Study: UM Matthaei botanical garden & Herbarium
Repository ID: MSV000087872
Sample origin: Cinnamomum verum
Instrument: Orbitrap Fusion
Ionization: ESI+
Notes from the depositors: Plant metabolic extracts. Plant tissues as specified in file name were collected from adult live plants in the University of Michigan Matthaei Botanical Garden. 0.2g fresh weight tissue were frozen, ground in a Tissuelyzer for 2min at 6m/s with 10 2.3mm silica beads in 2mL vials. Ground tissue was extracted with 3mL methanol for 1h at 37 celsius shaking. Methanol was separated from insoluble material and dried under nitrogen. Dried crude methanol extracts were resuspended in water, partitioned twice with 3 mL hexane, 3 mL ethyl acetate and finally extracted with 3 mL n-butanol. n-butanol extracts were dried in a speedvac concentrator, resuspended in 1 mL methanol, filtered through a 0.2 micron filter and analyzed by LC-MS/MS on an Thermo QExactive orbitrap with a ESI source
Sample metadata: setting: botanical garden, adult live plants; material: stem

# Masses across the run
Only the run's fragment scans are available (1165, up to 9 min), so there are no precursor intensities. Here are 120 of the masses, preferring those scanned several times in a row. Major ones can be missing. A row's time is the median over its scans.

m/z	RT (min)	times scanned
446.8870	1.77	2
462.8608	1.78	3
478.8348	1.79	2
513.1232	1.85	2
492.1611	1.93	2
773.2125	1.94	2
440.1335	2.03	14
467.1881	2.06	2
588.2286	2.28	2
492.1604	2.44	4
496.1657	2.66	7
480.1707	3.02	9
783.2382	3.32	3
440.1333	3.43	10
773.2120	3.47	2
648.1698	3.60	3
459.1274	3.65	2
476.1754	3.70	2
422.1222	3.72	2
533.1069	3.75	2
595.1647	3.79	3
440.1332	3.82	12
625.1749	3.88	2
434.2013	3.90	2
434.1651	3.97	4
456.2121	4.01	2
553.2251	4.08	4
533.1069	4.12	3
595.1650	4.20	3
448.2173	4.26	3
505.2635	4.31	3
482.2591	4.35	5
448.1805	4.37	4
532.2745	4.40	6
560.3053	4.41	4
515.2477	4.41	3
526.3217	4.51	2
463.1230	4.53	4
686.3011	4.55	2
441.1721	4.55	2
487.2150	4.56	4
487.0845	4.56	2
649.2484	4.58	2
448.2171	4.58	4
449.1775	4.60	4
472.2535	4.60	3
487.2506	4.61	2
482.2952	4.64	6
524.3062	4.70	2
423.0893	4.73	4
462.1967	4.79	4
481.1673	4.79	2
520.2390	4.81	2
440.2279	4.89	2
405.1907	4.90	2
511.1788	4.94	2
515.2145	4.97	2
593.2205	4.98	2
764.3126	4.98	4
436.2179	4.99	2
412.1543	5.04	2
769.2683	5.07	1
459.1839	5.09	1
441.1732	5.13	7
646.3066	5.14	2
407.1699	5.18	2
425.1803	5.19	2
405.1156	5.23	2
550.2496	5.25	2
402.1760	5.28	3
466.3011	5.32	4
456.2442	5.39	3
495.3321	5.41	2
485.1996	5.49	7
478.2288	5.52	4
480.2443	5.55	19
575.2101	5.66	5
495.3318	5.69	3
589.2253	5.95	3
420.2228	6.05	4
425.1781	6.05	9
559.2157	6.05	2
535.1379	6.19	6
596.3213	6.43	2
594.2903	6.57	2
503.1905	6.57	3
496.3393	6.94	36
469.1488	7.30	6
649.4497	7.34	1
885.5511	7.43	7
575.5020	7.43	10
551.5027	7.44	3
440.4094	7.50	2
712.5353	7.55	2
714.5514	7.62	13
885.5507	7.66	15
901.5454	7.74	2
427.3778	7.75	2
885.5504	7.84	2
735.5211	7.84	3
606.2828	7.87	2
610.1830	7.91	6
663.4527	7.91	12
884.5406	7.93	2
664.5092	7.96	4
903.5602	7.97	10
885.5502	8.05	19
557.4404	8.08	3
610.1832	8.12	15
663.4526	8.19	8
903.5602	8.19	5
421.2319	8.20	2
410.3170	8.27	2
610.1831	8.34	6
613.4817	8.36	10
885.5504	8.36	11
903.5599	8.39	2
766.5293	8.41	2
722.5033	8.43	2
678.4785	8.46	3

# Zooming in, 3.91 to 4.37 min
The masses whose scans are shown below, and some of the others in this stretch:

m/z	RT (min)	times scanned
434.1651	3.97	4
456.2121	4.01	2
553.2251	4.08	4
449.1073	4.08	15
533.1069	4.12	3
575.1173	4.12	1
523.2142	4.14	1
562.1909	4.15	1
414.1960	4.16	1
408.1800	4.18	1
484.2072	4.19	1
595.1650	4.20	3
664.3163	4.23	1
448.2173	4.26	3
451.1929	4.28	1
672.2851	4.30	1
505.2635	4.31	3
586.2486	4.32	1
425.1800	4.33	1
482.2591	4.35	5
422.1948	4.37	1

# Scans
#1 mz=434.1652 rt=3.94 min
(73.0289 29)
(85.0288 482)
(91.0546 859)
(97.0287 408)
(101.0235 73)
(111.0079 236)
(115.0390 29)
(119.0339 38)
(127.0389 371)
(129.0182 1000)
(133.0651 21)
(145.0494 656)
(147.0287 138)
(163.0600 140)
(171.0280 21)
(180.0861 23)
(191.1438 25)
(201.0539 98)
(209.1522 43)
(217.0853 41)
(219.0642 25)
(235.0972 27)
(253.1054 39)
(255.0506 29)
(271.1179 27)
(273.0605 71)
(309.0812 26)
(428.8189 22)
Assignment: Likely formula C18H24O11 ([M+NH4]+, ion C18H28NO11+). Estimated probability 1.00. Likely class: Organooxygen compounds.
Ranked candidates for C18H24O11 [M+NH4]+:
  0.12 O=C(O)C1(O)COC(OCC2OC(OCc3ccccc3)C(O)C(O)C2O)C1O (in silico)
  0.88 none of these
Annotated peaks:
  85.0288 C4H5O2+
  91.0546 C7H7+
  97.0287 C5H5O2+
  101.0235 C4H5O3+
  111.0079 C5H3O3+
  127.0389 C6H7O3+
  129.0182 C5H5O4+
  145.0494 C6H9O4+
  147.0287 C5H7O5+
  163.0600 C6H11O5+
  201.0539 C12H9O3+
  217.0853 C13H13O3+
  273.0605 C11H13O8+

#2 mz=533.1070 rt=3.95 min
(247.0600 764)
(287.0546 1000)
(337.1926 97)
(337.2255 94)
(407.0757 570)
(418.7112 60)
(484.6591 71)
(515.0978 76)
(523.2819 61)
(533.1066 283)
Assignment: Tentative composition C28H21O11+. Estimated probability 0.83.
Annotated peaks:
  247.0600 C13H11O5+
  287.0546 C15H11O6+
  407.0757 C22H15O8+
  515.0978 C28H19O10+ (loss of H2O)
  533.1066 C28H21O11+ (precursor)

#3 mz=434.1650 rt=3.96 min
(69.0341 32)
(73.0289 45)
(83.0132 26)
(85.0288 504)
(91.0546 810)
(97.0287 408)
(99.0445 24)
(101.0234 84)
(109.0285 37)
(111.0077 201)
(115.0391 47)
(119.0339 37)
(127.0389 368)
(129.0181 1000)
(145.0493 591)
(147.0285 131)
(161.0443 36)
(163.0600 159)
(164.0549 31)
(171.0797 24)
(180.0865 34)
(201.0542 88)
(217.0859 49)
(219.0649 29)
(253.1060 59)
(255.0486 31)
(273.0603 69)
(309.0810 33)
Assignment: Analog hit: Benzyl gentiobioside | OCC1OC(OCC2OC(OCc3ccccc3)C(O)C(O)C2O)C(O)C(O)C1O | [M+NH4]+ | delta -16.0313 | -CH4. 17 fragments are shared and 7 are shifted. That gives C18H24O11 ([M+NH4]+). The scaffold is a hypothesis.
Annotated peaks:
  69.0341 C4H5O+
  73.0289 C3H5O2+
  83.0132 C4H3O2+
  85.0288 C4H5O2+
  91.0546 C7H7+
  97.0287 C5H5O2+
  99.0445 C5H7O2+
  101.0234 C4H5O3+
  109.0285 C6H5O2+
  111.0077 C5H3O3+
  115.0391 C5H7O3+
  127.0389 C6H7O3+
  129.0181 C5H5O4+
  145.0493 C6H9O4+
  147.0285 C5H7O5+
  161.0443 C6H9O5+
  163.0600 C6H11O5+
  164.0549 C5H10NO5+
  171.0797 C12H11O+
  180.0865 C6H14NO5+
  201.0542 C12H9O3+
  217.0859 C13H13O3+
  219.0649 C12H11O4+
  273.0603 C11H13O8+
  309.0810 C11H17O10+

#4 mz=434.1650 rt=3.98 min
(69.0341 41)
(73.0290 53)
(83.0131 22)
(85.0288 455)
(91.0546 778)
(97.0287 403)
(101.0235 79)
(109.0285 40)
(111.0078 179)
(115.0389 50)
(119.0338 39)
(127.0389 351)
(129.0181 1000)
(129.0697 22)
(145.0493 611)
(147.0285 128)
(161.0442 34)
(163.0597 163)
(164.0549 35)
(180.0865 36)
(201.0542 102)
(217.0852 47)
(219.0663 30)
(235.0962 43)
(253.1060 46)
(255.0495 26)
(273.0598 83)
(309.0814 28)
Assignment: Level 3: related to the [M+NH4]+ ion of Benzyl gentiobioside, OCC1OC(OCC2OC(OCc3ccccc3)C(O)C(O)C2O)C(O)C(O)C1O, with -CH4 (-16.0313 Da). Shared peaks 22, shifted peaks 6. That gives C18H24O11 ([M+NH4]+). The scaffold is a hypothesis.
Annotated peaks:
  69.0341 C4H5O+
  73.0290 C3H5O2+
  83.0131 C4H3O2+
  85.0288 C4H5O2+
  91.0546 C7H7+
  97.0287 C5H5O2+
  101.0235 C4H5O3+
  109.0285 C6H5O2+
  111.0078 C5H3O3+
  115.0389 C5H7O3+
  127.0389 C6H7O3+
  129.0181 C5H5O4+
  129.0697 C10H9+
  145.0493 C6H9O4+
  147.0285 C5H7O5+
  161.0442 C6H9O5+
  163.0597 C6H11O5+
  164.0549 C5H10NO5+
  180.0865 C6H14NO5+
  201.0542 C12H9O3+
  217.0852 C13H13O3+
  219.0663 C12H11O4+
  235.0962 C13H15O4+
  255.0495 C11H11O7+
  273.0598 C11H13O8+
  309.0814 C11H17O10+

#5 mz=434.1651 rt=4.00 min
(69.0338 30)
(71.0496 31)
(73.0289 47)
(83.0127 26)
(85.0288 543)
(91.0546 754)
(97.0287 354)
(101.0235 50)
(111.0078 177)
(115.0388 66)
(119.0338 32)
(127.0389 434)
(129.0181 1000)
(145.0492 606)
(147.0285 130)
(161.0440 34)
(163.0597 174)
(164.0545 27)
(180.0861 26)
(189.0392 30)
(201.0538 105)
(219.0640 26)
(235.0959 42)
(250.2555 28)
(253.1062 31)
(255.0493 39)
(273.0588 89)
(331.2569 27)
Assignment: Likely formula C18H24O11 ([M+NH4]+, ion C18H28NO11+). Estimated probability 1.00. Likely class: Organooxygen compounds.
Ranked candidates for C18H24O11 [M+NH4]+:
  0.12 O=C(O)C1(O)COC(OCC2OC(OCc3ccccc3)C(O)C(O)C2O)C1O (in silico)
  0.88 none of these
Annotated peaks:
  73.0289 C3H5O2+
  85.0288 C4H5O2+
  91.0546 C7H7+
  97.0287 C5H5O2+
  101.0235 C4H5O3+
  111.0078 C5H3O3+
  115.0388 C5H7O3+
  127.0389 C6H7O3+
  129.0181 C5H5O4+
  145.0492 C6H9O4+
  147.0285 C5H7O5+
  163.0597 C6H11O5+
  201.0538 C12H9O3+
  235.0959 C13H15O4+

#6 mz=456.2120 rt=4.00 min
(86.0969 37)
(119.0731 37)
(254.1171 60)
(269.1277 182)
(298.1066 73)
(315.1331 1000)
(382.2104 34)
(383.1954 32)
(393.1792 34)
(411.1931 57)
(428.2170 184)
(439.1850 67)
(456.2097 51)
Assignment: Ion formula C24H30N3O6+; adduct and structure open.

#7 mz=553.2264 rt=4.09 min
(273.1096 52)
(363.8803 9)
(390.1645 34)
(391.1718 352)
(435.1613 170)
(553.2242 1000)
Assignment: Likely formula C25H38O12 ([M+Na]+, ion C25H38NaO12+).

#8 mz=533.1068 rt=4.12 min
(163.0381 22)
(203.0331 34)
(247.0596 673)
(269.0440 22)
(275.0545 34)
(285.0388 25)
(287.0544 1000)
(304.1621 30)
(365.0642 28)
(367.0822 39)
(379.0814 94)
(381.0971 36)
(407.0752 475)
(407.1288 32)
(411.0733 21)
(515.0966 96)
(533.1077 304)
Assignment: Likely formula C28H20O11 ([M+H]+, ion C28H21O11+). Estimated probability 0.78.
Annotated peaks:
  247.0596 C13H11O5+
  287.0544 C15H11O6+
  379.0814 C21H15O7+
  515.0966 C28H19O10+ (loss of H2O)
  533.1077 C28H21O11+ (precursor)

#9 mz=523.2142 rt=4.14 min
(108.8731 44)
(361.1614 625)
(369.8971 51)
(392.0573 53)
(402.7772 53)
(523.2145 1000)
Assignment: Ion formula C24H36NaO11+; adduct and structure open. This scan alone may not settle the call.

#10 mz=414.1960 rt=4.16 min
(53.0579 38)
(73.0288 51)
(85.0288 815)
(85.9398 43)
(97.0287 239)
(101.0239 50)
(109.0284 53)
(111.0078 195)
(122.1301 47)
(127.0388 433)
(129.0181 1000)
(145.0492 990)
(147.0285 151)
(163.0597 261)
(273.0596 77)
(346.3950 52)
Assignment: Tentative composition C16H32NO11+. Estimated probability 0.65.
Annotated peaks:
  73.0288 C3H5O2+
  85.0288 C4H5O2+
  97.0287 C5H5O2+
  101.0239 C4H5O3+
  109.0284 C6H5O2+
  111.0078 C5H3O3+
  127.0388 C6H7O3+
  129.0181 C5H5O4+
  145.0492 C6H9O4+
  147.0285 C5H7O5+
  163.0597 C6H11O5+

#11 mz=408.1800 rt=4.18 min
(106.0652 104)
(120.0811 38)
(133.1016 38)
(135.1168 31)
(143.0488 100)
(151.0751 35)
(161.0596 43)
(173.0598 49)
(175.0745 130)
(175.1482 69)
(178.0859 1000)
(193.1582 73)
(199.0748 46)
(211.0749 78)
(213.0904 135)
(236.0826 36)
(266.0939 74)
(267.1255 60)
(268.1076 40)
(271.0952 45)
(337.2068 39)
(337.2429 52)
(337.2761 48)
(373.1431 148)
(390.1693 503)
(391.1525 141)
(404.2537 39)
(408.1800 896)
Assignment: Likely formula C24H25NO5 ([M+H]+, ion C24H26NO5+). Estimated probability 0.97. Likely class: Isoquinolines and derivatives.
Ranked candidates for C24H25NO5 [M+H]+:
  0.21 COc1cc2c(cc1O)C(Cc1ccc(Oc3cc(CO)ccc3O)cc1)NCC2 (in silico)
  0.79 none of these
Annotated peaks:
  106.0652 C7H8N+
  143.0488 C10H7O+
  161.0596 C10H9O2+
  173.0598 C11H9O2+
  175.1482 C13H19+
  178.0859 C10H12NO2+
  199.0748 C13H11O2+
  211.0749 C14H11O2+
  213.0904 C14H13O2+
  373.1431 C24H21O4+ (loss of H2O + NH3)
  390.1693 C24H24NO4+ (loss of H2O)
  408.1800 C24H26NO5+ (precursor)

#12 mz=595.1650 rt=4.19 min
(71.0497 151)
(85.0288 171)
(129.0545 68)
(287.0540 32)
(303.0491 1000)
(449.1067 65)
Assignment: Putatively Quercetin-3,7-O-alpha-L-dirhamnopyranoside (C27H30O15, [M+H]+): CC1OC(Oc2cc(O)c3c(=O)c(OC4OC(C)C(O)C(O)C4O)c(-c4ccc(O)c(O)c4)oc3c2)C(O)C(O)C1O Regioisomers cannot be ruled out by MS2.
Annotated peaks:
  71.0497 C4H7O+
  85.0288 C4H5O2+
  129.0545 C6H9O3+

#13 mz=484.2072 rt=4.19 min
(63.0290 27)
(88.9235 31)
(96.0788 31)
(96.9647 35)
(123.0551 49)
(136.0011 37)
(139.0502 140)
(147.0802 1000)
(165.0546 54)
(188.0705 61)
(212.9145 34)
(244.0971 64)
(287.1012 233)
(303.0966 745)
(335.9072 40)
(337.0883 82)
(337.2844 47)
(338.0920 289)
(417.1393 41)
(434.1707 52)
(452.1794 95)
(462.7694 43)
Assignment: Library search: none. No confident formula. Low-mass fragments fit 147.0802 C10H11O+, 139.0502 C6H7N2O2+.

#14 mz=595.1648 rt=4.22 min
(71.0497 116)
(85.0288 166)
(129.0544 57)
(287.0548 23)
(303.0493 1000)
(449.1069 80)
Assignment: Putatively Quercetin-3,7-O-alpha-L-dirhamnopyranoside (C27H30O15, [M+H]+): CC1OC(Oc2cc(O)c3c(=O)c(OC4OC(C)C(O)C(O)C4O)c(-c4ccc(O)c(O)c4)oc3c2)C(O)C(O)C1O Stereochemistry is not determined. (Phenylpropanoids and polyketides > Flavonoids).
Annotated peaks:
  71.0497 C4H7O+
  85.0288 C4H5O2+
  129.0544 C6H9O3+
  287.0548 C15H11O6+
  303.0493 C15H11O7+

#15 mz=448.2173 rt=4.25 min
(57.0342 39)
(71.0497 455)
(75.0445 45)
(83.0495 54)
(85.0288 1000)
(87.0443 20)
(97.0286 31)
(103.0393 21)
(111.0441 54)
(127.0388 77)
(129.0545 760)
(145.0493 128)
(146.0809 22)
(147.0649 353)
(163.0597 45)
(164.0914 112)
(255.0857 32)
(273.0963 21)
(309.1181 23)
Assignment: Tentatively CC1OC(OC2C(O)C(CO)OC(OCCc3ccccc3)C2O)C(O)C(O)C1O or a related isomer (C20H30O10, [M+NH4]+). Estimated probability 0.52. Likely class: Organooxygen compounds.
Annotated peaks:
  71.0497 C4H7O+
  75.0445 C3H7O2+
  83.0495 C5H7O+
  85.0288 C4H5O2+
  111.0441 C6H7O2+
  127.0388 C6H7O3+
  129.0545 C6H9O3+
  145.0493 C6H9O4+
  147.0649 C6H11O4+
  163.0597 C6H11O5+
  164.0914 C6H14NO4+

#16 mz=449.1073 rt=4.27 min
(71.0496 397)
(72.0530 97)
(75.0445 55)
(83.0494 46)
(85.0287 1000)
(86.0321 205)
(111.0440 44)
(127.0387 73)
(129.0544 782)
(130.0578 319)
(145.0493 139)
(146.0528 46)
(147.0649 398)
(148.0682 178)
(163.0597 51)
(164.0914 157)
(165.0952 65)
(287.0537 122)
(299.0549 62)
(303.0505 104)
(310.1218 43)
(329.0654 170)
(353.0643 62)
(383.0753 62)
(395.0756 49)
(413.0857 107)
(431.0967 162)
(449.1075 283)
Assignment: Ion formula C21H21O11+; adduct and structure open. Estimated probability 1.00.
Annotated peaks:
  71.0496 C4H7O+
  75.0445 C3H7O2+
  83.0494 C5H7O+
  85.0287 C4H5O2+
  111.0440 C6H7O2+
  127.0387 C6H7O3+
  129.0544 C6H9O3+
  145.0493 C6H9O4+
  147.0649 C6H11O4+
  163.0597 C6H11O5+
  299.0549 C16H11O6+
  303.0505 C15H11O7+
  329.0654 C17H13O7+
  395.0756 C21H15O8+ (loss of 3 H2O)
  431.0967 C21H19O10+ (loss of H2O)
  449.1075 C21H21O11+ (precursor)

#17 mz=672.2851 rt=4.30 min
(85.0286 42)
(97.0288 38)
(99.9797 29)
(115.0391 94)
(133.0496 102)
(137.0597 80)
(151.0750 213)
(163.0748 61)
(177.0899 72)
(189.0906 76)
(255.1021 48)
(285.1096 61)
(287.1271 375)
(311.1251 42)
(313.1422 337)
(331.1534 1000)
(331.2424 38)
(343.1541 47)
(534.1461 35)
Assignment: Tentatively COc1cc(C2Oc3c(OC)cc(CCCO)cc3C2COC2OC(COC3OCC(O)(CO)C3O)C(O)C(O)C2O)ccc1O or a related isomer (C31H42O15, [M+NH4]+). Estimated probability 0.52. Likely class: 2-arylbenzofuran flavonoids.
Ranked candidates for C31H42O15 [M+NH4]+:
  0.14 COc1cc(C2Oc3c(OC)cc(CCCO)cc3C2COC2OC(COC3OCC(O)(CO)C3O)C(O)C(O)C2O)ccc1O
  0.04 COc1cc(C2Oc3c(OC)cc(CCCO)cc3C2CO)ccc1OC1OC(COC2OCC(O)(CO)C2O)C(O)C(O)C1O
  0.82 none of these
Annotated peaks:
  85.0286 C4H5O2+
  115.0391 C5H7O3+
  133.0496 C5H9O4+
  137.0597 C8H9O2+
  151.0750 C9H11O2+
  163.0748 C10H11O2+
  189.0906 C12H13O2+
  255.1021 C16H15O3+
  287.1271 C17H19O4+
  331.1534 C19H23O5+
  343.1541 C20H23O5+

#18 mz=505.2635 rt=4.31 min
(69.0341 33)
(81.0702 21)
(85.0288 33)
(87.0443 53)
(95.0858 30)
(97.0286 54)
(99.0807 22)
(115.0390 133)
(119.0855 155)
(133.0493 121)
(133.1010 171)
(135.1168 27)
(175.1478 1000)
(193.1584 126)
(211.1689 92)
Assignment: Ion formula C24H41O11+; adduct and structure open. Estimated probability 0.98.
Annotated peaks:
  87.0443 C4H7O2+
  97.0286 C5H5O2+
  115.0390 C5H7O3+
  119.0855 C9H11+
  133.0493 C5H9O4+
  133.1010 C10H13+
  175.1478 C13H19+
  193.1584 C13H21O+
  211.1689 C13H23O2+

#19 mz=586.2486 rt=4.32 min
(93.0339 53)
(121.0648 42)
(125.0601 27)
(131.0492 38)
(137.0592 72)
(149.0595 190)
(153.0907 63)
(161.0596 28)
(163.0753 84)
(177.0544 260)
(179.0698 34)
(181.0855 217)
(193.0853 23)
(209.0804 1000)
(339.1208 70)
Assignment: Tentatively Citrusin B, COc1cc(C(O)C(CO)Oc2c(OC)cc(C=CCO)cc2OC)ccc1OC1OC(CO)C(O)C(O)C1O or a related isomer (C27H36O13, [M+NH4]+). Estimated probability 0.52.
Ranked candidates for C27H36O13 [M+NH4]+:
  0.30 Citrusin B, COc1cc(C(O)C(CO)Oc2c(OC)cc(C=CCO)cc2OC)ccc1OC1OC(CO)C(O)C(O)C1O
  0.11 Guaiacylglycerol beta-sinapyl ether 7-O-glucoside, COc1cc(C(OC2OC(CO)C(O)C(O)C2O)C(CO)Oc2c(OC)cc(C=CCO)cc2OC)ccc1O
  0.03 COc1cc(C(O)C(CO)Oc2c(OC)cc(C=CCOC3OC(CO)C(O)C(O)C3O)cc2OC)ccc1O
  0.56 none of these
Annotated peaks:
  93.0339 C6H5O+
  121.0648 C8H9O+
  137.0592 C8H9O2+
  149.0595 C9H9O2+
  153.0907 C9H13O2+
  163.0753 C10H11O2+
  177.0544 C10H9O3+
  181.0855 C10H13O3+
  209.0804 C11H13O4+

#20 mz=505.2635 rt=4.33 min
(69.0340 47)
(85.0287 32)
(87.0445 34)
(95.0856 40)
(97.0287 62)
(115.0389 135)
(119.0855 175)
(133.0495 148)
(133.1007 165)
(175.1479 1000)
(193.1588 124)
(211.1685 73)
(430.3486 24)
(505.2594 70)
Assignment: Ion formula C24H41O11+; adduct and structure open. Estimated probability 0.98.
Annotated peaks:
  69.0340 C4H5O+
  95.0856 C7H11+
  97.0287 C5H5O2+
  115.0389 C5H7O3+
  119.0855 C9H11+
  133.0495 C5H9O4+
  133.1007 C10H13+
  175.1479 C13H19+
  193.1588 C13H21O+
  211.1685 C13H23O2+
  505.2594 C24H41O11+ (precursor)

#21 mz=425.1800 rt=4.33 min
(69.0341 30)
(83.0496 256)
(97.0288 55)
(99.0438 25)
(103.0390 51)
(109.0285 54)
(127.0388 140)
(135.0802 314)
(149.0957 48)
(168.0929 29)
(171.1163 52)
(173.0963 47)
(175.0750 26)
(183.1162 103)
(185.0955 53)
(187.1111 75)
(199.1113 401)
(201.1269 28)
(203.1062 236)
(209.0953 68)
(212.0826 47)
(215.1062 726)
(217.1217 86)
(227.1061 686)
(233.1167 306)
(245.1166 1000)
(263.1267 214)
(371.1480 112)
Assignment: Tentatively CC(C=CC1(O)C(C)=CC(=O)CC1(C)COC(=O)CC(C)(O)CC(=O)O)=CC(=O)O or a related isomer (C21H28O9, [M+H]+). Estimated probability 0.51. Likely class: Prenol lipids.
Ranked candidates for C21H28O9 [M+H]+:
  0.26 CC(C=CC1(O)C(C)=CC(=O)CC1(C)COC(=O)CC(C)(O)CC(=O)O)=CC(=O)O
  0.10 CC(C=CC1(O)C(C)=CC(=O)CC1(C)CO)=CC(=O)OC(C)(CC(=O)O)CC(=O)O
  0.64 none of these
Annotated peaks:
  83.0496 C5H7O+
  97.0288 C5H5O2+
  103.0390 C4H7O3+
  109.0285 C6H5O2+
  127.0388 C6H7O3+
  135.0802 C9H11O+
  149.0957 C10H13O+
  171.1163 C13H15+
  173.0963 C12H13O+
  183.1162 C14H15+
  185.0955 C13H13O+
  187.1111 C13H15O+
  199.1113 C14H15O+
  203.1062 C13H15O2+
  215.1062 C14H15O2+
  217.1217 C14H17O2+
  227.1061 C15H15O2+
  233.1167 C14H17O3+
  245.1166 C15H17O3+

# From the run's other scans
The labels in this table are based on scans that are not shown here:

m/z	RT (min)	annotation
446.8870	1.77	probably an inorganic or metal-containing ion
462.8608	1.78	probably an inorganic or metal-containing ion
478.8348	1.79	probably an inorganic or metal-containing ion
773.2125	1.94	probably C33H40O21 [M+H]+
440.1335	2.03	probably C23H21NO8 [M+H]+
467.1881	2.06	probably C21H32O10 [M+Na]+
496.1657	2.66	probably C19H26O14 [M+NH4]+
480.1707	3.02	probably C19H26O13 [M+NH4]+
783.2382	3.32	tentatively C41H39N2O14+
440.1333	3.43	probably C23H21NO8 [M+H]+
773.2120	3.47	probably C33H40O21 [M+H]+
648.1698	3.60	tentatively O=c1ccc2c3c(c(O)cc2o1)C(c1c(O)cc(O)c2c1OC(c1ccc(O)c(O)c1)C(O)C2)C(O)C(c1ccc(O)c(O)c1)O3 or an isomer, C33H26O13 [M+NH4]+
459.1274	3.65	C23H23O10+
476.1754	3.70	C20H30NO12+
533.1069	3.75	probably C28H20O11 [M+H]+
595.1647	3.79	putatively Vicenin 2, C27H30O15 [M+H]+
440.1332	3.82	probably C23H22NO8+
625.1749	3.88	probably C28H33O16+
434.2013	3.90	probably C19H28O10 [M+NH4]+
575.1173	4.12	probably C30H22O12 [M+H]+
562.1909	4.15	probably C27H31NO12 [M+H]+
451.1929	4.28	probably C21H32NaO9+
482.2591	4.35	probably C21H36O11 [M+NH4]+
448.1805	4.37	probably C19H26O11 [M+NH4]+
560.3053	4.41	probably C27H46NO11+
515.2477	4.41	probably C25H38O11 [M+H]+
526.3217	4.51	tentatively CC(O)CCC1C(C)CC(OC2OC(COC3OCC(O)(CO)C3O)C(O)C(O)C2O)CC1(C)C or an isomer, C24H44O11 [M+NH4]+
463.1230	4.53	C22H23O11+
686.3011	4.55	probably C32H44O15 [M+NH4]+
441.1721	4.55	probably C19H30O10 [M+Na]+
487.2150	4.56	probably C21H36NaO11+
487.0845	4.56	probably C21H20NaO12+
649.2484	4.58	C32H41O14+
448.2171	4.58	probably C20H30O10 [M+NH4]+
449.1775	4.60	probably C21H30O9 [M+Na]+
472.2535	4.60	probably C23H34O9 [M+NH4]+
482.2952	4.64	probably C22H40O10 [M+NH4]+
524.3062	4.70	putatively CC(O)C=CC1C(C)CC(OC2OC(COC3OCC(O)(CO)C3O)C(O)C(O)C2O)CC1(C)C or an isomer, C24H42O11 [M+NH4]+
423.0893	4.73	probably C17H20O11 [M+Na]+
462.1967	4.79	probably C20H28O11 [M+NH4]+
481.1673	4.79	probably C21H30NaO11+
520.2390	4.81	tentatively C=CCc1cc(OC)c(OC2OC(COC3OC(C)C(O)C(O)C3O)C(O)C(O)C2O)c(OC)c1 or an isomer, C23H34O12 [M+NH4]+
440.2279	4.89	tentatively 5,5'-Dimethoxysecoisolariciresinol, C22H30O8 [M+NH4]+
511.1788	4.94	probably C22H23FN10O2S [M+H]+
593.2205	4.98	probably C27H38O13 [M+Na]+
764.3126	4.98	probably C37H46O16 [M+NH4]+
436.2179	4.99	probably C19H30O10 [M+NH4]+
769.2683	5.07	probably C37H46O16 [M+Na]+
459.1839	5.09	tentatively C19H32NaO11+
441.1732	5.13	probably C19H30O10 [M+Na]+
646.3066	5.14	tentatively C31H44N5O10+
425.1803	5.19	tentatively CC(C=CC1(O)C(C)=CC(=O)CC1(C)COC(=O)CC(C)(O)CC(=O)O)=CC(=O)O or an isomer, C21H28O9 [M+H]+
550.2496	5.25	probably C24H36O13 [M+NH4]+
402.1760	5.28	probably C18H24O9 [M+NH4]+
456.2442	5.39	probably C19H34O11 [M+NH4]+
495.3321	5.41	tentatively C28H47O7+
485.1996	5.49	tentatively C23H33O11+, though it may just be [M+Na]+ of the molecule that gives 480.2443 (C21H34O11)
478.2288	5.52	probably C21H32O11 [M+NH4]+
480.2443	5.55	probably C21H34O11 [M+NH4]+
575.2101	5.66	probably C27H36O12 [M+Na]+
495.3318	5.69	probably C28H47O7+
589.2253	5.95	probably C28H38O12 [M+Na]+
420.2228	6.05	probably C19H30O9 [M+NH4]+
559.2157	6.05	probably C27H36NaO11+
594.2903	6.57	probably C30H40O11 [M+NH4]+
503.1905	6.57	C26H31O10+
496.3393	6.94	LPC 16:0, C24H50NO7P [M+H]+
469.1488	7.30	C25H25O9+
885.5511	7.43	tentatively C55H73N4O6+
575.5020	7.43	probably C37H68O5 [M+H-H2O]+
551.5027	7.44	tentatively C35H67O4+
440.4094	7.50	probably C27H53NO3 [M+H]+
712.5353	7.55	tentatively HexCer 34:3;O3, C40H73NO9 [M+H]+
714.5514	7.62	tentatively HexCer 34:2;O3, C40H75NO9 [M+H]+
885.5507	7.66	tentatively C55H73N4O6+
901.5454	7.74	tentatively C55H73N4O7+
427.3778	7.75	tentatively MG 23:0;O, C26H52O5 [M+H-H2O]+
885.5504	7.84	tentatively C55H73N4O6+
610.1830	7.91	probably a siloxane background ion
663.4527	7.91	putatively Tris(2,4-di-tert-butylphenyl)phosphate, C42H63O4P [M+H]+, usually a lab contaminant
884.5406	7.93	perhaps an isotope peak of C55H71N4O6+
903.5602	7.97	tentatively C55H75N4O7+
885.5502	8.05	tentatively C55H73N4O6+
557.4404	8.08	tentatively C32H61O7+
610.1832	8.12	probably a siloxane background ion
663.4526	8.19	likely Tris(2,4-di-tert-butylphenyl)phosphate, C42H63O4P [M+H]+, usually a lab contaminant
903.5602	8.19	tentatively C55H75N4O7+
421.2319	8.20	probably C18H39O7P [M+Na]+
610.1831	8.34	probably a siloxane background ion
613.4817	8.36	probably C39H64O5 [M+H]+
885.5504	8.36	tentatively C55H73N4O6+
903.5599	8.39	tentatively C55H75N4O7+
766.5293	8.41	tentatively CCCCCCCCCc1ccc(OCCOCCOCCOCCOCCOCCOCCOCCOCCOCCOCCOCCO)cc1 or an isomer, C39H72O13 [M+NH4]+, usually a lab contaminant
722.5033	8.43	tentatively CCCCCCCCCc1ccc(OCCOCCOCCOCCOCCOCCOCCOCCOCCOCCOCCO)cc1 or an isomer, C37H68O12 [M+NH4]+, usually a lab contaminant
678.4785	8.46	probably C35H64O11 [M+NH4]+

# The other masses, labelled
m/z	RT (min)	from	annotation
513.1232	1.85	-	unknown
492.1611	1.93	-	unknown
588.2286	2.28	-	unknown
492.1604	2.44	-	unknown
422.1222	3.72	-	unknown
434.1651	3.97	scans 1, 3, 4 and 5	probably C18H24O11 [M+NH4]+
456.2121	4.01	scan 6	probably C24H30N3O6+
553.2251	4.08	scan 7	probably C25H38O12 [M+Na]+
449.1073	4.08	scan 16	C21H21O11+
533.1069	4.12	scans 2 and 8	probably C28H20O11 [M+H]+
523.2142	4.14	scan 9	probably C24H36NaO11+
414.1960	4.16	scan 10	tentatively C16H32NO11+
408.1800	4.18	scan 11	probably C24H25NO5 [M+H]+
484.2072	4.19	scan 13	unknown
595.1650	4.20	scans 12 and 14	putatively Quercetin-3,7-O-alpha-L-dirhamnopyranoside or an isomer, C27H30O15 [M+H]+
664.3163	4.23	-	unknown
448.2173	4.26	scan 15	tentatively CC1OC(OC2C(O)C(CO)OC(OCCc3ccccc3)C2O)C(O)C(O)C1O or an isomer, C20H30O10 [M+NH4]+
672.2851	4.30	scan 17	tentatively COc1cc(C2Oc3c(OC)cc(CCCO)cc3C2COC2OC(COC3OCC(O)(CO)C3O)C(O)C(O)C2O)ccc1O or an isomer, C31H42O15 [M+NH4]+
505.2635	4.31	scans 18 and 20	C24H41O11+
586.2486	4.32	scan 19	tentatively Citrusin B or an isomer, C27H36O13 [M+NH4]+
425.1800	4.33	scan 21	tentatively CC(C=CC1(O)C(C)=CC(=O)CC1(C)COC(=O)CC(C)(O)CC(=O)O)=CC(=O)O or an isomer, C21H28O9 [M+H]+
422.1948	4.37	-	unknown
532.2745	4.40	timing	probably [M+NH4]+ of the molecule that gives 515.2477 (C25H38O11)
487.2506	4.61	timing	probably [M+Na]+ of the molecule that gives 482.2952 (C22H40O10)
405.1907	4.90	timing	probably [M+H-H2O]+ of the molecule that gives 440.2279 (tentatively 5,5'-Dimethoxysecoisolariciresinol)
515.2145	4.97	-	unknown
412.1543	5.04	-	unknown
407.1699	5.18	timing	probably [M+H-H2O]+ of the molecule that gives 425.1803 (C21H28O9)
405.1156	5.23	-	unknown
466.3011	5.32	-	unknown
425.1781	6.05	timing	probably [M+Na]+ of the molecule that gives 420.2228 (C19H30O9)
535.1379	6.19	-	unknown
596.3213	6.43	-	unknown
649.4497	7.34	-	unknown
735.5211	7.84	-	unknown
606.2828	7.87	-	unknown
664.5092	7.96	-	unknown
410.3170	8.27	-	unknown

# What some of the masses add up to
- At 4.41 min, 2 masses probably come from one molecule, C25H38O11: 515.2477 [M+H]+ and 532.2745 [M+NH4]+.
- At 4.64 min, 2 masses probably come from one molecule, C22H40O10: 482.2952 [M+NH4]+ and 487.2506 [M+Na]+.
- At 4.89 min, 2 masses probably come from one molecule, tentatively 5,5'-Dimethoxysecoisolariciresinol (C22H30O8): 440.2279 [M+NH4]+ and 405.1907 [M+H-H2O]+.
- At 5.19 min, 2 masses probably come from one molecule, tentatively CC(C=CC1(O)C(C)=CC(=O)CC1(C)COC(=O)CC(C)(O)CC(=O)O)=CC(=O)O or an isomer (C21H28O9): 425.1803 [M+H]+ and 407.1699 [M+H-H2O]+.
- At 6.05 min, 2 masses probably come from one molecule, C19H30O9: 420.2228 [M+NH4]+ and 425.1781 [M+Na]+.